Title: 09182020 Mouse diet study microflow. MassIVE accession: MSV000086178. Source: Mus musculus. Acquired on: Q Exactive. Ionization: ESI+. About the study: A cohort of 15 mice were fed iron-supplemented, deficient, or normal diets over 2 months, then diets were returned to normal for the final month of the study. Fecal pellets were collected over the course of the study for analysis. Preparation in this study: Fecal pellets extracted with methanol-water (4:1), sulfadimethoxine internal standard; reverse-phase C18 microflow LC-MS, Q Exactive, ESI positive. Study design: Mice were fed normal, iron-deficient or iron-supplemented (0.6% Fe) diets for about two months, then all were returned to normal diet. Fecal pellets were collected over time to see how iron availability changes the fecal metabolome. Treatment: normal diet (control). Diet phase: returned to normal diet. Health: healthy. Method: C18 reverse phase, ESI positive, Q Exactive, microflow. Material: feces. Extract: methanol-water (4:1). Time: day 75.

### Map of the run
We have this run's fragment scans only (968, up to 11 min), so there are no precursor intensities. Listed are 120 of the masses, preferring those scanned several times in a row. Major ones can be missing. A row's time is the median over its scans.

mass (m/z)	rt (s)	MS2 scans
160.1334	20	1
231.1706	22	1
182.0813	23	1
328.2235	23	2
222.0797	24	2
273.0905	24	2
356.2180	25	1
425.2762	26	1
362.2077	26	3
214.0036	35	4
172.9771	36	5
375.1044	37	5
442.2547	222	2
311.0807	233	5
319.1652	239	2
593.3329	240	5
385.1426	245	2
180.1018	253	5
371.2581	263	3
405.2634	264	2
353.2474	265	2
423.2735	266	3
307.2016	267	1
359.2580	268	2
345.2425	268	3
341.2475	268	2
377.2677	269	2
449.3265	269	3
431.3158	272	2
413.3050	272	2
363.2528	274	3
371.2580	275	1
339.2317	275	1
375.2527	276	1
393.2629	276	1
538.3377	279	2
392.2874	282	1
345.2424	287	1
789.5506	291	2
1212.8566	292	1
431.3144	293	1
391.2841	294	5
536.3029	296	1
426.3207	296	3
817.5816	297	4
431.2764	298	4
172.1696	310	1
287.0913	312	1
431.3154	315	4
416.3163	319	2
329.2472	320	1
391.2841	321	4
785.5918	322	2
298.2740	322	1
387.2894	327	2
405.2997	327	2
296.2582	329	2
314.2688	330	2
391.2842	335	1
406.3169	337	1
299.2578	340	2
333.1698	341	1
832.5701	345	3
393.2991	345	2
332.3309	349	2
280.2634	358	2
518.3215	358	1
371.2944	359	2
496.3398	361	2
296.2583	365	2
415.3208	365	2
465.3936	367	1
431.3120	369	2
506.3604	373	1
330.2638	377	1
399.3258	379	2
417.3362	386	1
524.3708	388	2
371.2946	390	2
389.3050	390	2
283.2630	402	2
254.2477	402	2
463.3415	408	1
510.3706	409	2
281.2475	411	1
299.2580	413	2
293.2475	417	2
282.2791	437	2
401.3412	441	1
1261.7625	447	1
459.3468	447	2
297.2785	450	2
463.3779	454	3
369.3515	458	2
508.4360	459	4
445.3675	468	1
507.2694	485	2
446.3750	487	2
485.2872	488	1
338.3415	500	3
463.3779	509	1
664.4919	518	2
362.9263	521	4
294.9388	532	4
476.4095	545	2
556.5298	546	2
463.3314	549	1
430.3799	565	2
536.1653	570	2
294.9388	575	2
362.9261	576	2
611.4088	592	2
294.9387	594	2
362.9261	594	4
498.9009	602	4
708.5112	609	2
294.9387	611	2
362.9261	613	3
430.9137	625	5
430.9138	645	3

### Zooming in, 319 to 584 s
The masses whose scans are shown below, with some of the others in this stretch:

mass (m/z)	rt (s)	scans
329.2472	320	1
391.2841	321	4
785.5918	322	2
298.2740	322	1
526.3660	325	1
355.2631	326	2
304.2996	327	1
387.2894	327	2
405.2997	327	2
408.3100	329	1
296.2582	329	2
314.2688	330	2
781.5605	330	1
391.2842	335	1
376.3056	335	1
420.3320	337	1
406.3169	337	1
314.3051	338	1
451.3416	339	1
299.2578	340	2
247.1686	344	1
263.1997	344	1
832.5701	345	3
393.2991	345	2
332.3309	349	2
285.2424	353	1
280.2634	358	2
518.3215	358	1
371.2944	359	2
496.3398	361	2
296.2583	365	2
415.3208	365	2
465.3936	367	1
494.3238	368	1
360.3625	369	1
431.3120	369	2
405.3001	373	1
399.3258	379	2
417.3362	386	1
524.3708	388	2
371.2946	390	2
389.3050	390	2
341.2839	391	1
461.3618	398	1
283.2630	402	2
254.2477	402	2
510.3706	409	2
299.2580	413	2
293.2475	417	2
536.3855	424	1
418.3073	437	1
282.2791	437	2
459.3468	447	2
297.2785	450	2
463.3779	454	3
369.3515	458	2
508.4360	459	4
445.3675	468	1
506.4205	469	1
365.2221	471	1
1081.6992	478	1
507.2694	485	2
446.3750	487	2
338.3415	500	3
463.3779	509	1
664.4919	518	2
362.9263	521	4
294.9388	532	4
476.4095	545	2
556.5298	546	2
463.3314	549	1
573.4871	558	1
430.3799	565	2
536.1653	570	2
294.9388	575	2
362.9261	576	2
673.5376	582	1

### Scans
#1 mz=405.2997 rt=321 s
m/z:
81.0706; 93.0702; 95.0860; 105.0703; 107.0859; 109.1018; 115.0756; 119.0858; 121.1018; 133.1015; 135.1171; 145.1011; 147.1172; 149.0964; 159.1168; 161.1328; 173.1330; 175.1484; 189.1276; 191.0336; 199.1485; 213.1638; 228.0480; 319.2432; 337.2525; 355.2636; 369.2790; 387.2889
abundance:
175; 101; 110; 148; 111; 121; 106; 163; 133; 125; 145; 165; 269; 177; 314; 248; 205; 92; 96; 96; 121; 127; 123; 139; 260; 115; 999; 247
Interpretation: Composition C25H41O4+; not identified further. Estimated probability 1.00. Likely class: Steroids and steroid derivatives.
Fragment ions:
- 81.0706 = C6H9+
- 93.0702 = C7H9+
- 95.0860 = C7H11+
- 105.0703 = C8H9+
- 107.0859 = C8H11+
- 109.1018 = C8H13+
- 115.0756 = C6H11O2+
- 119.0858 = C9H11+
- 133.1015 = C10H13+
- 135.1171 = C10H15+
- 145.1011 = C11H13+
- 147.1172 = C11H15+
- 149.0964 = C10H13O+
- 159.1168 = C12H15+
- 161.1328 = C12H17+
- 173.1330 = C13H17+
- 175.1484 = C13H19+
- 189.1276 = C13H17O+
- 199.1485 = C15H19+
- 213.1638 = C16H21+
- 319.2432 = C24H31+
- 337.2525 = C24H33O+
- 355.2636 = C24H35O2+
- 369.2790 = C25H37O2+ loss of 2 H2O
- 387.2889 = C25H39O3+ loss of H2O

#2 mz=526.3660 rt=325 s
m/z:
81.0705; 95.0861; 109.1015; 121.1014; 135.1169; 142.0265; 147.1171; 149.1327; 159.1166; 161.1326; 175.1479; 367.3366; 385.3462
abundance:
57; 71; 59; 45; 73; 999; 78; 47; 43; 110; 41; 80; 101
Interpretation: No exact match. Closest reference: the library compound, CC(C)CCCC(C)C1CCC2C3CC=C4CC(OP(=O)(O)OCCN)CCC4(C)C3CCC12C ([M+H]+ 510.3707), shifted by +15.9949 (+O). Formula C29H52NO5P, [M+H]+. Most simply an extra oxygen (hydroxylated or oxidized form), position undetermined. The formula is firmer than the structure.
Fragment ions:
- 81.0705 = C6H9+
- 95.0861 = C7H11+
- 109.1015 = C8H13+
- 135.1169 = C10H15+
- 142.0265 = C2H9NO4P+
- 147.1171 = C11H15+
- 149.1327 = C11H17+
- 159.1166 = C12H15+
- 161.1326 = C12H17+
- 175.1479 = C13H19+
- 385.3462 = C27H45O+

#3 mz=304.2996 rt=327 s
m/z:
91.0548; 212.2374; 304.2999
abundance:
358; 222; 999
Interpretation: Composition C21H38N+; not identified further. Estimated probability 1.00. Likely class: Benzene and substituted derivatives.
Fragment ions:
- 91.0548 = C7H7+
- 212.2374 = C14H30N+ loss of C7H8
- 304.2999 = C21H38N+ precursor

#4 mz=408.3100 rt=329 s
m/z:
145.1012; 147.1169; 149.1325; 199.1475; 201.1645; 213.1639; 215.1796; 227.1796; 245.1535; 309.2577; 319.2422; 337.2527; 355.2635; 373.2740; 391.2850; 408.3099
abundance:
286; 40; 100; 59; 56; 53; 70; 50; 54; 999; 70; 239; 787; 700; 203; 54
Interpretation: Level 3: C24H38O4 | [M+NH4]+ | 12-Ketolithocholic acid or isomer | C12CCC3C(CC(=O)C4(C)C(C(C)CCC(=O)O)CCC34)C1(C)CCC(O)C2. Compound class: Lipids and lipid-like molecules / Steroids and steroid derivatives.
Fragment ions:
- 309.2577 = C23H33+
- 337.2527 = C24H33O+
- 355.2635 = C24H35O2+ loss of 2 H2O + NH3
- 373.2740 = C24H37O3+ loss of H2O + NH3
- 391.2850 = C24H39O4+ loss of NH3
- 408.3099 = C24H42NO4+ precursor

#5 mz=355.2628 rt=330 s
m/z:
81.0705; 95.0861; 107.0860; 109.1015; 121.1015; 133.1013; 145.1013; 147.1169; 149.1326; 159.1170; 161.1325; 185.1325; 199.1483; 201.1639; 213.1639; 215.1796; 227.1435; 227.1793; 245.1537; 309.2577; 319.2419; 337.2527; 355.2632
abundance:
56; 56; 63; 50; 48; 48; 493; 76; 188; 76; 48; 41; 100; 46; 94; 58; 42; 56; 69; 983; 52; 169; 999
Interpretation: Comes out with scan 4, and the two masses fit one molecule, C24H38O4, as [M+NH4]+ there and [M+H-2H2O]+ here. So this ion is probably C24H35O2+.
Fragment ions:
- 81.0705 = C6H9+
- 95.0861 = C7H11+
- 107.0860 = C8H11+
- 109.1015 = C8H13+
- 133.1013 = C10H13+
- 145.1013 = C11H13+
- 147.1169 = C11H15+
- 149.1326 = C11H17+
- 159.1170 = C12H15+
- 161.1325 = C12H17+
- 185.1325 = C14H17+
- 199.1483 = C15H19+
- 201.1639 = C15H21+
- 213.1639 = C16H21+
- 215.1796 = C16H23+
- 227.1435 = C16H19O+
- 227.1793 = C17H23+
- 245.1537 = C16H21O2+
- 309.2577 = C23H33+ loss of CH2O2
- 319.2419 = C24H31+ loss of 2 H2O
- 337.2527 = C24H33O+ loss of H2O
- 355.2632 = C24H35O2+ precursor

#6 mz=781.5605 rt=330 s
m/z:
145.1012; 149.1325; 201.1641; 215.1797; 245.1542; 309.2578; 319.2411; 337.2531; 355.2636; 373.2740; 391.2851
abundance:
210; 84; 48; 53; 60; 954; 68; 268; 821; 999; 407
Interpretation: Appears at about the same time as scan 4, and the two masses fit one molecule, C24H38O4, as [M+NH4]+ there and [2M+H]+ here. So this ion is probably C48H77O8+.
Fragment ions:
- 145.1012 = C11H13+
- 149.1325 = C11H17+
- 201.1641 = C15H21+
- 215.1797 = C16H23+
- 245.1542 = C16H21O2+
- 309.2578 = C23H33+
- 337.2531 = C24H33O+
- 355.2636 = C24H35O2+
- 373.2740 = C24H37O3+
- 391.2851 = C24H39O4+

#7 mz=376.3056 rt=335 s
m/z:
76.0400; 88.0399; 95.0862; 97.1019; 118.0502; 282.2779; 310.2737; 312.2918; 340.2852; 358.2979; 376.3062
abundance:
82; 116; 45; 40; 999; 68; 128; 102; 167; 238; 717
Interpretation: Likely formula C20H41NO5 ([M+H]+, ion C20H42NO5+). Estimated probability 0.99. Likely class: Carboxylic acids and derivatives.
Fragment ions:
- 76.0400 = C2H6NO2+
- 88.0399 = C3H6NO2+
- 95.0862 = C7H11+
- 97.1019 = C7H13+
- 118.0502 = C4H8NO3+
- 310.2737 = C19H36NO2+
- 340.2852 = C20H38NO3+ loss of 2 H2O
- 376.3062 = C20H42NO5+ precursor
Chance of each structure for C20H41NO5 [M+H]+:
- CCCCCCCCCCCCCCC(O)C(O)C(CO)NCC(=O)O (in silico), p=17%
- other, p=83%

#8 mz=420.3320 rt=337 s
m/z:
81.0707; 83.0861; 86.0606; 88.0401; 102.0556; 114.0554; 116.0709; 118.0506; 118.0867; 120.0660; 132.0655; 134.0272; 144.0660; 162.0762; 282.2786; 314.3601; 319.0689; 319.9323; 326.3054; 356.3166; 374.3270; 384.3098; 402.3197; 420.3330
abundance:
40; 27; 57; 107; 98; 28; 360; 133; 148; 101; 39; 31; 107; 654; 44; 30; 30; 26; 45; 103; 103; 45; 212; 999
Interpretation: Likely formula C22H45NO6 ([M+H]+, ion C22H46NO6+). Estimated probability 0.99.
Fragment ions:
- 81.0707 = C6H9+
- 83.0861 = C6H11+
- 86.0606 = C4H8NO+
- 88.0401 = C3H6NO2+
- 102.0556 = C4H8NO2+
- 114.0554 = C5H8NO2+
- 116.0709 = C5H10NO2+
- 118.0506 = C4H8NO3+
- 118.0867 = C5H12NO2+
- 120.0660 = C4H10NO3+
- 132.0655 = C5H10NO3+
- 144.0660 = C6H10NO3+
- 162.0762 = C6H12NO4+
- 326.3054 = C20H40NO2+ loss of C2H6O4
- 356.3166 = C21H42NO3+ loss of CH2O2 + H2O
- 374.3270 = C21H44NO4+ loss of CH2O2
- 420.3330 = C22H46NO6+ precursor
Chance of each structure for C22H45NO6 [M+H]+:
- CCCCCCCCCCCCCCC(O)C(O)C(CO)NC(C(=O)O)C(C)O (in silico), p=18%
- other, p=82%

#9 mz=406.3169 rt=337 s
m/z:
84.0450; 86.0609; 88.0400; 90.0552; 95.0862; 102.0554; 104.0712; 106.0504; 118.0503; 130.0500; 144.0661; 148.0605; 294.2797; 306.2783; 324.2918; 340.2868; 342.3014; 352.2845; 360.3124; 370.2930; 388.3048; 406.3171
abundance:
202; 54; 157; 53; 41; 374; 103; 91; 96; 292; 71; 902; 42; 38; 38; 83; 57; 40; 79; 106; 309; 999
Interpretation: Likely formula C21H43NO6 ([M+H]+, ion C21H44NO6+). Estimated probability 0.99.
Fragment ions:
- 84.0450 = C4H6NO+
- 86.0609 = C4H8NO+
- 88.0400 = C3H6NO2+
- 90.0552 = C3H8NO2+
- 95.0862 = C7H11+
- 102.0554 = C4H8NO2+
- 104.0712 = C4H10NO2+
- 106.0504 = C3H8NO3+
- 118.0503 = C4H8NO3+
- 130.0500 = C5H8NO3+
- 144.0661 = C6H10NO3+
- 148.0605 = C5H10NO4+
- 294.2797 = C19H36NO+
- 342.3014 = C20H40NO3+ loss of CH2O2 + H2O
- 352.2845 = C21H38NO3+ loss of 3 H2O
- 360.3124 = C20H42NO4+ loss of CH2O2
- 406.3171 = C21H44NO6+ precursor

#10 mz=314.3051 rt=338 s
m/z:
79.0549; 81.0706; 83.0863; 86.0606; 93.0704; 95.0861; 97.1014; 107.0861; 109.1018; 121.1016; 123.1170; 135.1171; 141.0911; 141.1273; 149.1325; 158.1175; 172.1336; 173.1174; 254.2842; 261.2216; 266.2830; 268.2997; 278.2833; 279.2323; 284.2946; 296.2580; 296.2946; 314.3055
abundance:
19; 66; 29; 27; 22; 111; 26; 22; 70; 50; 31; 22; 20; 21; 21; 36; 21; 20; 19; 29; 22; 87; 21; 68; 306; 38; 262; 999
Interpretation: Composition C19H40NO2+; not identified further. Estimated probability 0.99.
Fragment ions:
- 79.0549 = C6H7+
- 81.0706 = C6H9+
- 83.0863 = C6H11+
- 86.0606 = C4H8NO+
- 93.0704 = C7H9+
- 95.0861 = C7H11+
- 97.1014 = C7H13+
- 107.0861 = C8H11+
- 109.1018 = C8H13+
- 123.1170 = C9H15+
- 135.1171 = C10H15+
- 141.0911 = C8H13O2+
- 141.1273 = C9H17O+
- 149.1325 = C11H17+
- 158.1175 = C8H16NO2+
- 172.1336 = C9H18NO2+
- 254.2842 = C17H36N+ loss of C2H4O2
- 268.2997 = C18H38N+ loss of CH2O2
- 284.2946 = C18H38NO+ loss of CH2O
- 296.2946 = C19H38NO+ loss of H2O
- 314.3055 = C19H40NO2+ precursor

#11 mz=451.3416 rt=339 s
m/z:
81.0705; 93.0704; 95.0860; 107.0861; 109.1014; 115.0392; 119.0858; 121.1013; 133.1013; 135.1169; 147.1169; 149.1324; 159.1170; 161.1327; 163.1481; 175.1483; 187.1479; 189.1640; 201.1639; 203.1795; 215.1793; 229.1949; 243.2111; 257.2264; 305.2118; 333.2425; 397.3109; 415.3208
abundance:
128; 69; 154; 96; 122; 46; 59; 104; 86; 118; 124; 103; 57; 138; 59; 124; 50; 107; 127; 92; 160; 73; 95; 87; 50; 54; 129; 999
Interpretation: Likely formula C27H46O5 ([M+H]+, ion C27H47O5+). Estimated probability 0.90. Likely class: Steroids and steroid derivatives.
Fragment ions:
- 81.0705 = C6H9+
- 93.0704 = C7H9+
- 95.0860 = C7H11+
- 107.0861 = C8H11+
- 109.1014 = C8H13+
- 115.0392 = C5H7O3+
- 119.0858 = C9H11+
- 133.1013 = C10H13+
- 135.1169 = C10H15+
- 147.1169 = C11H15+
- 149.1324 = C11H17+
- 159.1170 = C12H15+
- 161.1327 = C12H17+
- 163.1481 = C12H19+
- 175.1483 = C13H19+
- 187.1479 = C14H19+
- 189.1640 = C14H21+
- 201.1639 = C15H21+
- 203.1795 = C15H23+
- 215.1793 = C16H23+
- 229.1949 = C17H25+
- 243.2111 = C18H27+
- 257.2264 = C19H29+
- 305.2118 = C19H29O3+
- 333.2425 = C21H33O3+
- 397.3109 = C27H41O2+ loss of 3 H2O
- 415.3208 = C27H43O3+ loss of 2 H2O
Chance of each structure for C27H46O5 [M+H]+:
- 3alpha,7alpha,24-trihydroxy-5beta-cholestan-26-oic acid, CC(CCC(O)C(C)C(=O)O)C1CCC2C3C(O)CC4CC(O)CCC4(C)C3CCC12C, p=6%
- CC(CCC(O)C(C)C(=O)O)C1CCC2C3CC(O)C4CC(O)CCC4(C)C3CCC12C, p=5%
- CC(CCCC(CO)C(=O)O)C1CCC2C3C(O)CC4CC(O)CCC4(C)C3CCC12C (in silico), p=4%
- other, p=85%

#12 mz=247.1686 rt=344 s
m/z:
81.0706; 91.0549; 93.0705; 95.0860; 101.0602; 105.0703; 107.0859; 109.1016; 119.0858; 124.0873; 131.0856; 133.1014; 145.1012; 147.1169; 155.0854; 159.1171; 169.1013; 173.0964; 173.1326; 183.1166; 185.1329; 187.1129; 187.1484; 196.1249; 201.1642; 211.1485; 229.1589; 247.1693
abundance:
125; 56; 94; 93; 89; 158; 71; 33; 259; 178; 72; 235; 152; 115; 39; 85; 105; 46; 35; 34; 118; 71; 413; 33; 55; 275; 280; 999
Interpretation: Composition C16H23O2+; not identified further. Estimated probability 1.00.
Fragment ions:
- 81.0706 = C6H9+
- 91.0549 = C7H7+
- 93.0705 = C7H9+
- 95.0860 = C7H11+
- 101.0602 = C5H9O2+
- 105.0703 = C8H9+
- 107.0859 = C8H11+
- 109.1016 = C8H13+
- 119.0858 = C9H11+
- 131.0856 = C10H11+
- 133.1014 = C10H13+
- 145.1012 = C11H13+
- 147.1169 = C11H15+
- 159.1171 = C12H15+ loss of C4H8O2
- 169.1013 = C13H13+
- 173.0964 = C12H13O+ loss of C4H10O
- 173.1326 = C13H17+ loss of C3H6O2
- 183.1166 = C14H15+
- 185.1329 = C14H17+ loss of C2H6O2
- 187.1129 = C13H15O+ loss of C3H8O
- 187.1484 = C14H19+ loss of C2H4O2
- 201.1642 = C15H21+ loss of CH2O2
- 211.1485 = C16H19+ loss of 2 H2O
- 229.1589 = C16H21O+ loss of H2O
- 247.1693 = C16H23O2+ precursor

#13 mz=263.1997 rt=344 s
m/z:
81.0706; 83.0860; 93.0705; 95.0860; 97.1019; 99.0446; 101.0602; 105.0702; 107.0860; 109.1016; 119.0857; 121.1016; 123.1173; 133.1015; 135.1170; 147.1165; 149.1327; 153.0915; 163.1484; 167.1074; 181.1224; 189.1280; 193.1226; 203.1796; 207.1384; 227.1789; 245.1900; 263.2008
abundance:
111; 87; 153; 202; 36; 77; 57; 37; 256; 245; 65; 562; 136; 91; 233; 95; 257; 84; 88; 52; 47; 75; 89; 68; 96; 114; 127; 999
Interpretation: Composition C17H27O2+; not identified further. Estimated probability 1.00.
Fragment ions:
- 81.0706 = C6H9+
- 83.0860 = C6H11+
- 93.0705 = C7H9+
- 95.0860 = C7H11+
- 97.1019 = C7H13+
- 99.0446 = C5H7O2+
- 101.0602 = C5H9O2+
- 105.0702 = C8H9+
- 107.0860 = C8H11+
- 109.1016 = C8H13+
- 119.0857 = C9H11+
- 123.1173 = C9H15+
- 133.1015 = C10H13+
- 135.1170 = C10H15+
- 147.1165 = C11H15+
- 149.1327 = C11H17+
- 153.0915 = C9H13O2+
- 163.1484 = C12H19+
- 167.1074 = C10H15O2+ loss of C7H12
- 181.1224 = C11H17O2+ loss of C6H10
- 189.1280 = C13H17O+ loss of C4H10O
- 193.1226 = C12H17O2+ loss of C5H10
- 203.1796 = C15H23+ loss of C2H4O2
- 207.1384 = C13H19O2+ loss of C4H8
- 227.1789 = C17H23+ loss of 2 H2O
- 245.1900 = C17H25O+ loss of H2O
- 263.2008 = C17H27O2+ precursor

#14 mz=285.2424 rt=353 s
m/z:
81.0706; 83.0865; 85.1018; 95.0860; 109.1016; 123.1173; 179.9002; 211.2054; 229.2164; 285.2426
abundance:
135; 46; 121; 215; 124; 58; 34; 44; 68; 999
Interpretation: A weak lead: MG 14:0, C17H34O4, [M+H-H2O]+. Estimated probability 0.67.
Fragment ions:
- 81.0706 = C6H9+
- 83.0865 = C6H11+
- 85.1018 = C6H13+
- 95.0860 = C7H11+
- 109.1016 = C8H13+
- 123.1173 = C9H15+
- 211.2054 = C14H27O+ loss of C3H6O2
- 229.2164 = C14H29O2+ loss of C3H4O
- 285.2426 = C17H33O3+ precursor

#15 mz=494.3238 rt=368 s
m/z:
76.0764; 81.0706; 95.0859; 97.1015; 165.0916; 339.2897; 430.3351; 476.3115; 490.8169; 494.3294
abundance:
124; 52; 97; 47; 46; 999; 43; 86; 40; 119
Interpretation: Likely formula C24H48NO7P ([M+H]+, ion C24H49NO7P+). Estimated probability 0.97. Likely class: Glycerophospholipids.
Fragment ions:
- 76.0764 = C3H10NO+
- 81.0706 = C6H9+
- 95.0859 = C7H11+
- 97.1015 = C7H13+
- 165.0916 = C10H13O2+
- 339.2897 = C21H39O3+
- 494.3294 = C24H49NO7P+ precursor
Chance of each structure for C24H48NO7P [M+H]+:
- CCCCCCCCC=CCCCCCCCC(=O)OCC(O)COP(=O)(O)OCCNC (in silico), p=14%
- CCCCCCCCC=CCCCCCCCC(=O)OC(CO)COP(=O)(O)OCCNC (in silico), p=8%
- other, p=78%

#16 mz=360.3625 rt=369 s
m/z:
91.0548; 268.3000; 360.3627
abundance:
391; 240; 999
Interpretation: Composition C25H46N+; not identified further. Estimated probability 1.00. Likely class: Benzene and substituted derivatives.
Fragment ions:
- 91.0548 = C7H7+
- 268.3000 = C18H38N+ loss of C7H8
- 360.3627 = C25H46N+ precursor

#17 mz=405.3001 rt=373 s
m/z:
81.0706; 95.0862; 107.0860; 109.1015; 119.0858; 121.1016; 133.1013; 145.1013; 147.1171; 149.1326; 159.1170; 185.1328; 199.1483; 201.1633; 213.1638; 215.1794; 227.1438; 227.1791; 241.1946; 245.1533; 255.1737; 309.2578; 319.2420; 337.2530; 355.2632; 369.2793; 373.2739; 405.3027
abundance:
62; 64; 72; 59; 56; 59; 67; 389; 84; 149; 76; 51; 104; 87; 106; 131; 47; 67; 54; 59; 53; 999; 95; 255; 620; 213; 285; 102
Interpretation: Putatively methyl (3alpha)-3-hydroxy-12-oxocholan-24-oate (C25H40O4, [M+H]+): COC(=O)CCC(C)C1CCC2C3CCC4CC(O)CCC4(C)C3CC(=O)C12C.
Fragment ions:
- 81.0706 = C6H9+
- 95.0862 = C7H11+
- 107.0860 = C8H11+
- 109.1015 = C8H13+
- 119.0858 = C9H11+
- 133.1013 = C10H13+
- 145.1013 = C11H13+
- 147.1171 = C11H15+
- 149.1326 = C11H17+
- 159.1170 = C12H15+
- 185.1328 = C14H17+
- 199.1483 = C15H19+
- 201.1633 = C15H21+
- 213.1638 = C16H21+
- 215.1794 = C16H23+
- 227.1791 = C17H23+
- 241.1946 = C18H25+
- 245.1533 = C16H21O2+
- 309.2578 = C23H33+
- 319.2420 = C24H31+
- 337.2530 = C24H33O+
- 355.2632 = C24H35O2+
- 369.2793 = C25H37O2+ loss of 2 H2O
- 373.2739 = C24H37O3+ loss of CH4O
- 405.3027 = C25H41O4+ precursor

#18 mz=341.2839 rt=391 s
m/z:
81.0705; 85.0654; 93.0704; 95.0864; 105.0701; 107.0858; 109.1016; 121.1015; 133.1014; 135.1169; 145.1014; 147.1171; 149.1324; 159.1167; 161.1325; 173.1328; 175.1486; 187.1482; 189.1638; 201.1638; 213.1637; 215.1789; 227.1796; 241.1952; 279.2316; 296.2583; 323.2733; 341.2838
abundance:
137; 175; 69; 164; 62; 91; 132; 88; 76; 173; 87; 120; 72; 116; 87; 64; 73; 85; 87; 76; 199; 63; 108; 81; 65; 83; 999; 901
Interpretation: Composition C24H37O+; not identified further. Estimated probability 1.00. Likely class: Steroids and steroid derivatives.
Fragment ions:
- 81.0705 = C6H9+
- 85.0654 = C5H9O+
- 93.0704 = C7H9+
- 95.0864 = C7H11+
- 105.0701 = C8H9+
- 107.0858 = C8H11+
- 109.1016 = C8H13+
- 133.1014 = C10H13+
- 135.1169 = C10H15+
- 145.1014 = C11H13+
- 147.1171 = C11H15+
- 149.1324 = C11H17+
- 159.1167 = C12H15+
- 161.1325 = C12H17+
- 173.1328 = C13H17+
- 175.1486 = C13H19+
- 187.1482 = C14H19+
- 189.1638 = C14H21+
- 201.1638 = C15H21+
- 213.1637 = C16H21+
- 215.1789 = C16H23+
- 227.1796 = C17H23+
- 241.1952 = C18H25+
- 323.2733 = C24H35+ loss of H2O
- 341.2838 = C24H37O+ precursor

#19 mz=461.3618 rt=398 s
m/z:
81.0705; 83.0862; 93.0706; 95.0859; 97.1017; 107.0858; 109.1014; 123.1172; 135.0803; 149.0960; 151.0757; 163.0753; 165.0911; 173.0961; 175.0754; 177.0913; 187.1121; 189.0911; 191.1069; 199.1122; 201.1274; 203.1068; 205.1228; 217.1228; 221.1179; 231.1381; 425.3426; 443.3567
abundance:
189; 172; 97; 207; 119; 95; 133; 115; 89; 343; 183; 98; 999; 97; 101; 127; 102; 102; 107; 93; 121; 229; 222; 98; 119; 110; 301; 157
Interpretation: Composition C29H49O4+; not identified further. Estimated probability 0.99. Likely class: Prenol lipids.
Fragment ions:
- 81.0705 = C6H9+
- 83.0862 = C6H11+
- 93.0706 = C7H9+
- 95.0859 = C7H11+
- 97.1017 = C7H13+
- 107.0858 = C8H11+
- 109.1014 = C8H13+
- 123.1172 = C9H15+
- 135.0803 = C9H11O+
- 149.0960 = C10H13O+
- 151.0757 = C9H11O2+
- 163.0753 = C10H11O2+
- 165.0911 = C10H13O2+
- 173.0961 = C12H13O+
- 175.0754 = C11H11O2+
- 177.0913 = C11H13O2+
- 187.1121 = C13H15O+
- 189.0911 = C12H13O2+
- 191.1069 = C12H15O2+
- 199.1122 = C14H15O+
- 201.1274 = C14H17O+
- 203.1068 = C13H15O2+
- 205.1228 = C13H17O2+
- 217.1228 = C14H17O2+
- 221.1179 = C13H17O3+
- 231.1381 = C15H19O2+
- 425.3426 = C29H45O2+ loss of 2 H2O

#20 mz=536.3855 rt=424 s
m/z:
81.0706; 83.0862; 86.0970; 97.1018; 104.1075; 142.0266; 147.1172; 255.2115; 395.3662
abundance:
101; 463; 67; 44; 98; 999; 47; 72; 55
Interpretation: Likely formula C31H54NO4P ([M+H]+, ion C31H55NO4P+). Estimated probability 0.93.
Fragment ions:
- 81.0706 = C6H9+
- 83.0862 = C6H11+
- 86.0970 = C5H12N+
- 97.1018 = C7H13+
- 104.1075 = C5H14NO+
- 142.0266 = C2H9NO4P+
- 147.1172 = C11H15+
- 255.2115 = C19H27+
Chance of each structure for C31H54NO4P [M+H]+:
- CCC(C=CC(C)C1CCC2C3CC=C4CC(OP(=O)(O)OCCN)CCC4(C)C3CCC12C)C(C)C (in silico), p=22%
- other, p=78%

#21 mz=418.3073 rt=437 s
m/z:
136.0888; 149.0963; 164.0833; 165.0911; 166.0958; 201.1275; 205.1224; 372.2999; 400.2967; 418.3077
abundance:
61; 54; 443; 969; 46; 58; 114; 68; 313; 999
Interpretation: Losses from the precursor: H2O to 400.2967. Fragments with one fitting formula: 149.0963 C10H13O+. Formula candidates: C24H40N3O3+, score 0.45. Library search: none.

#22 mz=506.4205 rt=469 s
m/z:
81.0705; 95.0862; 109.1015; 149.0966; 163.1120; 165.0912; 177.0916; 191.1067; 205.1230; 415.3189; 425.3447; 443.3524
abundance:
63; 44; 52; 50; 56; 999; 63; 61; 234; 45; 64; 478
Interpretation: Tentative composition C31H56NO4+. Estimated probability 0.62.
Fragment ions:
- 81.0705 = C6H9+
- 95.0862 = C7H11+
- 109.1015 = C8H13+
- 149.0966 = C10H13O+
- 163.1120 = C11H15O+
- 165.0912 = C10H13O2+
- 177.0916 = C11H13O2+
- 191.1067 = C12H15O2+
- 205.1230 = C13H17O2+
- 443.3524 = C29H47O3+

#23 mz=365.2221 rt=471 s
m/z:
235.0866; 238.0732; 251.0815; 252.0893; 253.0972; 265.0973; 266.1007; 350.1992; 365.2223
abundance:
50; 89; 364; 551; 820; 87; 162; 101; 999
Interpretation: Likely formula C23H28N2O2 ([M+H]+, ion C23H29N2O2+). Estimated probability 0.97. Likely class: Anthracenes.
Fragment ions:
- 235.0866 = C15H11N2O+
- 238.0732 = C14H10N2O2+•
- 251.0815 = C15H11N2O2+
- 252.0893 = C15H12N2O2+•
- 253.0972 = C15H13N2O2+
- 265.0973 = C16H13N2O2+
- 350.1992 = C22H26N2O2+•
- 365.2223 = C23H29N2O2+ precursor
Chance of each structure for C23H28N2O2 [M+H]+:
- 1-(methylamino)-4-(octylamino)anthracene-9,10-dione, CCCCCCCCNc1ccc(NC)c2c1C(=O)c1ccccc1C2=O, p=47%
- 1-(2-ethylhexylamino)-4-(methylamino)anthracene-9,10-dione, CCCCC(CC)CNc1ccc(NC)c2c1C(=O)c1ccccc1C2=O, p=18%
- other, p=35%

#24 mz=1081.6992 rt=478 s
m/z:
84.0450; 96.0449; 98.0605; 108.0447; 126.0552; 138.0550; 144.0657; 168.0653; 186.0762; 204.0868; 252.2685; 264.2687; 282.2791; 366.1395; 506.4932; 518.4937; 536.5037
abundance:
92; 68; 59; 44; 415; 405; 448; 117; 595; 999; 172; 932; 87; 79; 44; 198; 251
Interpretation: Composition C54H101N2O19+; not identified further. Estimated probability 0.96. Likely class: Sphingolipids.
Fragment ions:
- 84.0450 = C4H6NO+
- 96.0449 = C5H6NO+
- 98.0605 = C5H8NO+
- 108.0447 = C6H6NO+
- 126.0552 = C6H8NO2+
- 138.0550 = C7H8NO2+
- 144.0657 = C6H10NO3+
- 168.0653 = C8H10NO3+
- 186.0762 = C8H12NO4+
- 204.0868 = C8H14NO5+
- 252.2685 = C17H34N+
- 264.2687 = C18H34N+
- 282.2791 = C18H36NO+
- 366.1395 = C14H24NO10+
- 506.4932 = C33H64NO2+
- 518.4937 = C34H64NO2+

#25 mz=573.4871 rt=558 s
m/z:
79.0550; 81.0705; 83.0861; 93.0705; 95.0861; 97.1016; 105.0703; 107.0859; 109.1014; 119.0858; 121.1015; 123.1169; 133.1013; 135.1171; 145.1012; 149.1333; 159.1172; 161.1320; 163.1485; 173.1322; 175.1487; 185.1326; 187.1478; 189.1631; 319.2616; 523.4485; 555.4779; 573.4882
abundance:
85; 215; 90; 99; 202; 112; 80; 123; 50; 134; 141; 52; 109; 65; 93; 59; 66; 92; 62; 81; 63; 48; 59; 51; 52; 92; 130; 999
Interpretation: Tentative composition C37H65O4+. Estimated probability 0.74.
Fragment ions:
- 79.0550 = C6H7+
- 81.0705 = C6H9+
- 83.0861 = C6H11+
- 93.0705 = C7H9+
- 95.0861 = C7H11+
- 97.1016 = C7H13+
- 105.0703 = C8H9+
- 107.0859 = C8H11+
- 109.1014 = C8H13+
- 119.0858 = C9H11+
- 123.1169 = C9H15+
- 133.1013 = C10H13+
- 135.1171 = C10H15+
- 145.1012 = C11H13+
- 149.1333 = C11H17+
- 159.1172 = C12H15+
- 161.1320 = C12H17+
- 163.1485 = C12H19+
- 173.1322 = C13H17+
- 175.1487 = C13H19+
- 185.1326 = C14H17+
- 187.1478 = C14H19+
- 555.4779 = C37H63O3+ loss of H2O
- 573.4882 = C37H65O4+ precursor

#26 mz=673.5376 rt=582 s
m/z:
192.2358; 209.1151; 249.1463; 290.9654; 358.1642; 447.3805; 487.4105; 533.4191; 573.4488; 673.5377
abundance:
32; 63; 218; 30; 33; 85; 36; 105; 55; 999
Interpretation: Tentative composition C40H74NaO6+. Estimated probability 0.66.
Fragment ions:
- 209.1151 = C10H18NaO3+
- 249.1463 = C13H22NaO3+
- 447.3805 = C27H52NaO3+
- 533.4191 = C31H58NaO5+
- 573.4488 = C34H62NaO5+
- 673.5377 = C40H74NaO6+ precursor

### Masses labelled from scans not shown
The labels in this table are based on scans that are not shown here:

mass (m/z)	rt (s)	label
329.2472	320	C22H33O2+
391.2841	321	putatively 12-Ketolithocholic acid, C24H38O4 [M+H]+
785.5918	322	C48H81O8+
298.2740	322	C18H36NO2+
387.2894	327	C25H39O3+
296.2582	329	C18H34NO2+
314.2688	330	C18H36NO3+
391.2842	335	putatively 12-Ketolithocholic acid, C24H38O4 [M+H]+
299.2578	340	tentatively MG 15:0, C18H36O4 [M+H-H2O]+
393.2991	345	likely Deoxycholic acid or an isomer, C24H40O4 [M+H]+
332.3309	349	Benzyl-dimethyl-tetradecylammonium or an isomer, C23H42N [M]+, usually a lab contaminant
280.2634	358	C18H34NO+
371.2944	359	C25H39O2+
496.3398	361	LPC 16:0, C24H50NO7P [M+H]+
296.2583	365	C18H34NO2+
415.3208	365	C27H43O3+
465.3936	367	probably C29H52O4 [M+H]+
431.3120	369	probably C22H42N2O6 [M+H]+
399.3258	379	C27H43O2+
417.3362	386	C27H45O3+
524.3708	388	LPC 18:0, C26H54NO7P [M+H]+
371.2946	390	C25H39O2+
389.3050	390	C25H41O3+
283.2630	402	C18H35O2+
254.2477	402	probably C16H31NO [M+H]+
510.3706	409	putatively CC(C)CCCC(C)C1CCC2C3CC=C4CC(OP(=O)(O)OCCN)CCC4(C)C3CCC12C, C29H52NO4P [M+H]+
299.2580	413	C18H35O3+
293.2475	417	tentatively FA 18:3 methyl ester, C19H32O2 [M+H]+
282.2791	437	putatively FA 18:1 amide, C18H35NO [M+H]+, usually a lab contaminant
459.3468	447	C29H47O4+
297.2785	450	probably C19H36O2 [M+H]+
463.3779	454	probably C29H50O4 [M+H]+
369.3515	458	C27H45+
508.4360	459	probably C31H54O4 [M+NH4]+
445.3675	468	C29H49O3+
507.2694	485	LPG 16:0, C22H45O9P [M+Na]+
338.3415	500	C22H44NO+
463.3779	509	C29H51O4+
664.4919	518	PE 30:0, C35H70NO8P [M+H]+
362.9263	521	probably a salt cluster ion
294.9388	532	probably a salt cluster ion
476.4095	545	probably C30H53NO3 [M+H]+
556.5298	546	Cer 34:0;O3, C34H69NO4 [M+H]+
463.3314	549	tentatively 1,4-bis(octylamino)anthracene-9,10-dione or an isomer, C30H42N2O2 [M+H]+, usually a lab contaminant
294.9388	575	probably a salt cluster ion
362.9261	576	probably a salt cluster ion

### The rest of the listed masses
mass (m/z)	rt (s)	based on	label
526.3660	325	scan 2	probably C29H52NO5P [M+H]+
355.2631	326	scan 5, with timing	probably [M+H-2H2O]+ of the molecule that gives 408.3100 (tentatively 12-Ketolithocholic acid or an isomer)
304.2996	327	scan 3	C21H38N+
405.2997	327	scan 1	C25H41O4+
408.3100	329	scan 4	tentatively 12-Ketolithocholic acid or an isomer, C24H38O4 [M+NH4]+
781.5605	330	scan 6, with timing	probably [2M+H]+ of the molecule that gives 408.3100 (tentatively 12-Ketolithocholic acid or an isomer)
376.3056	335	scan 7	probably C20H41NO5 [M+H]+
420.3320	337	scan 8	probably C22H45NO6 [M+H]+
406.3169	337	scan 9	probably C21H43NO6 [M+H]+
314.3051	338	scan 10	C19H40NO2+
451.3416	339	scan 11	probably C27H46O5 [M+H]+
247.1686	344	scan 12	C16H23O2+
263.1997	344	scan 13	C17H27O2+
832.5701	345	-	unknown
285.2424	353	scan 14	tentatively MG 14:0, C17H34O4 [M+H-H2O]+
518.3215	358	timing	probably [M+Na]+ of the molecule that gives 496.3398 (LPC 16:0)
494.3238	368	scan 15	probably C24H48NO7P [M+H]+
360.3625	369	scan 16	C25H46N+
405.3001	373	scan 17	putatively methyl (3alpha)-3-hydroxy-12-oxocholan-24-oate, C25H40O4 [M+H]+
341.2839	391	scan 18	C24H37O+
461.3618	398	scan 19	C29H49O4+
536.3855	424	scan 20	probably C31H54NO4P [M+H]+
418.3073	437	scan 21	unknown
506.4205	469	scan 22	tentatively C31H56NO4+
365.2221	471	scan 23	probably C23H28N2O2 [M+H]+
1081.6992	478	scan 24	C54H101N2O19+
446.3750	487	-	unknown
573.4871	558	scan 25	tentatively C37H65O4+
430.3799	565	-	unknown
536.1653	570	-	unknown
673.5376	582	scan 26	tentatively C40H74NaO6+

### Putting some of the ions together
- At 329 s, 3 masses probably come from one molecule, tentatively 12-Ketolithocholic acid or an isomer (C24H38O4): 408.3100 [M+NH4]+, 355.2631 [M+H-2H2O]+ and 781.5605 [2M+H]+.
- At 361 s, 2 masses probably come from one molecule, LPC 16:0 (C24H50NO7P): 496.3398 [M+H]+ and 518.3215 [M+Na]+.